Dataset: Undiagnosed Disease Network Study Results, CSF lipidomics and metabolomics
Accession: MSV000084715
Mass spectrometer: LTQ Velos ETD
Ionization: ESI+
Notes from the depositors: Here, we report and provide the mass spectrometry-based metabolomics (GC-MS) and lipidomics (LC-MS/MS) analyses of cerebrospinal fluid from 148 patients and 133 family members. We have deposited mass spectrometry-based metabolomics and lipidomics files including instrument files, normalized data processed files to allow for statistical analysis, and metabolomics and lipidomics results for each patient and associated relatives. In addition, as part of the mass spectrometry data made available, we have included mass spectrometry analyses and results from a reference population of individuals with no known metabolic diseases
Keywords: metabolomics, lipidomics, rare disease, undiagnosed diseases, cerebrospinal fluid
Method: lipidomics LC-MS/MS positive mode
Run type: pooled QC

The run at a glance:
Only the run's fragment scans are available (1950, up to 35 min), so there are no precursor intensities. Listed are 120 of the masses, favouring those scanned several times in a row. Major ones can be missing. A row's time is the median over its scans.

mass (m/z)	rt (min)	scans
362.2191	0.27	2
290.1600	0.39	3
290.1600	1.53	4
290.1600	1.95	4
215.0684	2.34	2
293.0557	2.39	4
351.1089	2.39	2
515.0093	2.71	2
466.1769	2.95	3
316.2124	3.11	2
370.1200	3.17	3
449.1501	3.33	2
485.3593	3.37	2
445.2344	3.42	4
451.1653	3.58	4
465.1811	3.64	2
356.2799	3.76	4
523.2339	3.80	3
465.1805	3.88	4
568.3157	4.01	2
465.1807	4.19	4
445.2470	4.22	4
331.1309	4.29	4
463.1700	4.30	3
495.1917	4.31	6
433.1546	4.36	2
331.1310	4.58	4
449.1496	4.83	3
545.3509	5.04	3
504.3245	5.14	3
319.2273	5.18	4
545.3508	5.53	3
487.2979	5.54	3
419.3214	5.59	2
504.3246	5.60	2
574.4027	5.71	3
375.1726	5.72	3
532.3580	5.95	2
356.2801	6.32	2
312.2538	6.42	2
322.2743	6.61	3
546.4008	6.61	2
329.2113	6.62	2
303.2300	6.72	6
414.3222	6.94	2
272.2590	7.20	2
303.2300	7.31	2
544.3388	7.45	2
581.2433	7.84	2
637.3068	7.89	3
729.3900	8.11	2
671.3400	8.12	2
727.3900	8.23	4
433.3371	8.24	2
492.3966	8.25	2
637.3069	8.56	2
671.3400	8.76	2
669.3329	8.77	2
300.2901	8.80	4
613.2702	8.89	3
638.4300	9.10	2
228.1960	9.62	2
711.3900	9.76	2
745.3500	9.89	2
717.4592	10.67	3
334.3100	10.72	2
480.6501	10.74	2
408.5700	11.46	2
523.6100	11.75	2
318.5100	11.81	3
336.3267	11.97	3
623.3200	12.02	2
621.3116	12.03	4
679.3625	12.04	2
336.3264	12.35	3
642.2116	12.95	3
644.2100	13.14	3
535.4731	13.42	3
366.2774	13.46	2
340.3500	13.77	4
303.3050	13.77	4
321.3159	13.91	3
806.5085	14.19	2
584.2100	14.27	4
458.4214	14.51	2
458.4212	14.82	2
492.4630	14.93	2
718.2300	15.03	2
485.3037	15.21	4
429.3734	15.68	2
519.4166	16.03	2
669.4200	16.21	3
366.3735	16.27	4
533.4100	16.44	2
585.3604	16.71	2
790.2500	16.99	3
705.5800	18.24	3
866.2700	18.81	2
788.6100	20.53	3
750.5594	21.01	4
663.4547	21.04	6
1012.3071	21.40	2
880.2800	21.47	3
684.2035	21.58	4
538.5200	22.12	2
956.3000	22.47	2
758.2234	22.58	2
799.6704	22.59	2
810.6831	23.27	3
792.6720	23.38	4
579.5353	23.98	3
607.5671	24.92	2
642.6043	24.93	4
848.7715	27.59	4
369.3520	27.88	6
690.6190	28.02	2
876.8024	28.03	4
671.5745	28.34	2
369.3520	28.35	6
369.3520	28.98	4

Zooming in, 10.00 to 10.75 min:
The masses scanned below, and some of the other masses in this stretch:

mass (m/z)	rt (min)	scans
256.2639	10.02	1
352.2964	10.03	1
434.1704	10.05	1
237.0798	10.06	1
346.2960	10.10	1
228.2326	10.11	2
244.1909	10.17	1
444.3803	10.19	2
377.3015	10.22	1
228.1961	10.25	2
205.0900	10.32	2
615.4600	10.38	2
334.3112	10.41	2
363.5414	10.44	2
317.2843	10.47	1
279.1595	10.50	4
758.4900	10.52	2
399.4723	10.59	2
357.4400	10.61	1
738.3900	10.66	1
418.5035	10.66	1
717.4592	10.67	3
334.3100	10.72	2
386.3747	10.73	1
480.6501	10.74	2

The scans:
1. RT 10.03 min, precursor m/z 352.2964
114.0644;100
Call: Best ion formula, uncertain: C20H38N3O2+. Much of the strong signal is not assigned to this ion.

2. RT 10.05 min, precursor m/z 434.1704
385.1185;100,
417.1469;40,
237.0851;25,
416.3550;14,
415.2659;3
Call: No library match. Candidate ion formulas, none certain: C24H24N3O5+, score 0.46.

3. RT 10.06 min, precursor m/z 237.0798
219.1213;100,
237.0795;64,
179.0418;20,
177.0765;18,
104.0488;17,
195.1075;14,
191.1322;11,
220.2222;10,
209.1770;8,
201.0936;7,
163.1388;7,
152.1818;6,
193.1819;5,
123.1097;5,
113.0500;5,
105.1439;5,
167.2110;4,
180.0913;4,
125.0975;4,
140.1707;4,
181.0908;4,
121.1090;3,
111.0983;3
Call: Best ion formula, uncertain: C12H14ClN2O+. This scan alone may not settle the call.

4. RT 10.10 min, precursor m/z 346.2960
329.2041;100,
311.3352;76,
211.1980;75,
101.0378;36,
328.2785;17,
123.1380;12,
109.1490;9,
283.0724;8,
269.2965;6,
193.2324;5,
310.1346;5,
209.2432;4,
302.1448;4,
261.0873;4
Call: Best ion formula, uncertain: C19H40NO4+. This scan alone may not settle the call. Much of the strong signal is not assigned to this ion.

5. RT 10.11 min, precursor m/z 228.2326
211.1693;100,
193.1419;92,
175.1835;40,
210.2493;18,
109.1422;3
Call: Best ion formula, uncertain: C14H30NO+. This scan alone may not settle the call. Much of the strong signal is not assigned to this ion.

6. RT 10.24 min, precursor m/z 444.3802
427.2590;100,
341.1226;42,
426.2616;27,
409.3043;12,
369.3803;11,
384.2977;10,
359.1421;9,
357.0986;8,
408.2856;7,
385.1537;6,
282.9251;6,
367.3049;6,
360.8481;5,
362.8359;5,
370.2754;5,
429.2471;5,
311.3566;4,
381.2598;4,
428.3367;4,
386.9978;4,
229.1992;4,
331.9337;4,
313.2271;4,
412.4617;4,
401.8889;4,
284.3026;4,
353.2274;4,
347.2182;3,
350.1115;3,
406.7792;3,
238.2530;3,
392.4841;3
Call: Reads as siloxane background ion. This scan alone may not settle the call.

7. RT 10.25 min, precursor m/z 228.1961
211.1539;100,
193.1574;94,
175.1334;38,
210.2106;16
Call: Composition C13H26NO2+; not identified further. This scan alone may not settle the call. Much of the strong signal is not assigned to this ion.

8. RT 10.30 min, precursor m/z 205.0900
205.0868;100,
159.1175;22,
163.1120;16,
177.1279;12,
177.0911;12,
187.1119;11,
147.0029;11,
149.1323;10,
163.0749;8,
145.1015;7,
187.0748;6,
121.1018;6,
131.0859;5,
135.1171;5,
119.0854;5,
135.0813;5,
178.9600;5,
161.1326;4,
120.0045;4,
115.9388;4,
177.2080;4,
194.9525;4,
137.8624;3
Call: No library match. No confident formula.

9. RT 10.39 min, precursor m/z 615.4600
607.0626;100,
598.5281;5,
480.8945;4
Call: Best ion formula, uncertain: C36H64NaO6+. Much of the strong signal is not assigned to this ion.

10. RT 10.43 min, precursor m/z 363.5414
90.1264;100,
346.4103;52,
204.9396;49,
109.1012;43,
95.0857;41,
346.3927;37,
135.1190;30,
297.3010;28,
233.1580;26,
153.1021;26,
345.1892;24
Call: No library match. No confident formula. Small ions: 109.1012 C8H13+, 95.0857 C7H11+.

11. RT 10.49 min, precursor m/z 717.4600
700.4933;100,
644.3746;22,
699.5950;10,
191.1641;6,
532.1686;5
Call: Best ion formula, uncertain: C42H61N4O6+. This scan alone may not settle the call. Much of the strong signal is not assigned to this ion.

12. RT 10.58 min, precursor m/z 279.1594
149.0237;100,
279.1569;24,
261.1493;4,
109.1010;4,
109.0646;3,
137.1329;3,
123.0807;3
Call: Likely formula C16H22O4 ([M+H]+, ion C16H23O4+). Class: Benzene and substituted derivatives.
Assigned peaks:
  279.1569 precursor
  149.0237 C8H5O3+

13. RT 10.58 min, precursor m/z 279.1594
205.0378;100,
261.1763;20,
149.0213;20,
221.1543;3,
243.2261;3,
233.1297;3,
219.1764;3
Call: Composition C16H23O4+; not identified further. This scan alone may not settle the call. Much of the strong signal is not assigned to this ion.

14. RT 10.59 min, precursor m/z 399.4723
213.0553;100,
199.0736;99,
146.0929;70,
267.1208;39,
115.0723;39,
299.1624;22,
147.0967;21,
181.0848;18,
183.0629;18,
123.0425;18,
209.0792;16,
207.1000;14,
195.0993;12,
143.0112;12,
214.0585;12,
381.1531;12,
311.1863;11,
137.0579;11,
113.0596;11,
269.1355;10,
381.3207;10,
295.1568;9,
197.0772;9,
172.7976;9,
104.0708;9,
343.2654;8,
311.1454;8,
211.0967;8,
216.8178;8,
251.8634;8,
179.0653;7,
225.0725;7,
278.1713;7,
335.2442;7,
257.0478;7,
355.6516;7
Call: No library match. No confident formula. Small ions: 146.0929 C5H12N3O2+, 113.0596 C6H9O2+, 104.0708 C4H10NO2+.

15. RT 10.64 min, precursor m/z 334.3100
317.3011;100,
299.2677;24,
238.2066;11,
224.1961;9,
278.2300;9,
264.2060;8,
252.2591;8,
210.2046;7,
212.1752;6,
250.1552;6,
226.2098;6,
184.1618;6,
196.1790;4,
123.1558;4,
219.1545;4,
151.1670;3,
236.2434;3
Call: Best ion formula, uncertain: C22H40NO+. This scan alone may not settle the call. Much of the strong signal is not assigned to this ion.

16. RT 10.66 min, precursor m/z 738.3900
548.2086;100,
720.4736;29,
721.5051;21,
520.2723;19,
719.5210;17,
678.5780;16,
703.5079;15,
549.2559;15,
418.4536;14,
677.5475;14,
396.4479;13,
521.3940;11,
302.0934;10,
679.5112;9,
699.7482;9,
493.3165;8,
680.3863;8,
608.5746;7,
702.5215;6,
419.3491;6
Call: Best ion formula, uncertain: C42H57KN3O6+. This ion alone may not settle the call.

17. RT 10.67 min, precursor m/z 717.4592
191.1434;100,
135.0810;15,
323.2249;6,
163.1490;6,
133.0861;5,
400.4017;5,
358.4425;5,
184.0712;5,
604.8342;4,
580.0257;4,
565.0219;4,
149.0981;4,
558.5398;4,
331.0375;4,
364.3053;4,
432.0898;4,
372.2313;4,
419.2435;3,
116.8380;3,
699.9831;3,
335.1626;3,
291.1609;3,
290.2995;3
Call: [M+NH4]+ of C42H57N3O6, probably Antioxidant TH-1790, Cc1cc(C(C)(C)C)c(O)c(C)c1Cn1c(=O)n(Cc2c(C)cc(C(C)(C)C)c(O)c2C)c(=O)n(Cc2c(C)cc(C(C)(C)C)c(O)c2C)c1=O.
Assigned peaks:
  191.1434 C13H19O+ (*Cc1c(C)cc(C(C)(C)C)c(O)c1C)
  184.0712 C7H10N3O3+
  163.1490 C12H19+
  135.0810 C9H11O+
Possible structures for C42H57N3O6 [M+NH4]+ (probability):
  0.78 Antioxidant TH-1790, Cc1cc(C(C)(C)C)c(O)c(C)c1Cn1c(=O)n(Cc2c(C)cc(C(C)(C)C)c(O)c2C)c(=O)n(Cc2c(C)cc(C(C)(C)C)c(O)c2C)c1=O
  0.22 not listed

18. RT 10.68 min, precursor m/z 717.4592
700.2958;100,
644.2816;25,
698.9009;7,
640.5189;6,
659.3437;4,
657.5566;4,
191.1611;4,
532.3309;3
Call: Best ion formula, uncertain: C42H61N4O6+. This scan alone may not settle the call. Much of the strong signal is not assigned to this ion.

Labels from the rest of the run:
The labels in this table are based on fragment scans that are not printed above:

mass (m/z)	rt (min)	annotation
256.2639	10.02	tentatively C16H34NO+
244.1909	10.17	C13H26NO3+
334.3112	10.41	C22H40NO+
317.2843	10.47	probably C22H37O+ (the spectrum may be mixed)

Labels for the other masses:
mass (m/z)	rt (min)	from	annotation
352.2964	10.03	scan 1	tentatively C20H38N3O2+ (the spectrum may be mixed)
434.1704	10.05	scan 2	no label
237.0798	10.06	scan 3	tentatively C12H14ClN2O+
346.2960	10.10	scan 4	tentatively C19H40NO4+ (the spectrum may be mixed)
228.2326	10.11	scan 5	tentatively C14H30NO+ (the spectrum may be mixed)
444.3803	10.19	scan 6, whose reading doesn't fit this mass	no label
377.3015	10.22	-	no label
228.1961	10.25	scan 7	probably C13H26NO2+ (the spectrum may be mixed)
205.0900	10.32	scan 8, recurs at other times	no label (perhaps background, or a peak's tail)
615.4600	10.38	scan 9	tentatively C36H64NaO6+ (the spectrum may be mixed)
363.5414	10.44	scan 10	no label
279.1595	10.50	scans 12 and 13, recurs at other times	probably C16H22O4 [M+H]+ (perhaps background, or a peak's tail)
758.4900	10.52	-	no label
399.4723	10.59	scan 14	no label
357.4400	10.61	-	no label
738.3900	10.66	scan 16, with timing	probably [M+K]+ of the molecule that gives 717.4592 (likely Antioxidant TH-1790), usually a lab contaminant
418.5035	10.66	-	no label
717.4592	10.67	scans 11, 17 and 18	likely Antioxidant TH-1790, C42H57N3O6 [M+NH4]+, usually a lab contaminant
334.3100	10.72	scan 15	tentatively C22H40NO+ (the spectrum may be mixed)
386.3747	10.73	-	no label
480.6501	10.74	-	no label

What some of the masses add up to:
- At 10.67 min, 2 masses probably come from one molecule, likely Antioxidant TH-1790 (C42H57N3O6), usually a lab contaminant: 717.4592 [M+NH4]+ and 738.3900 [M+K]+.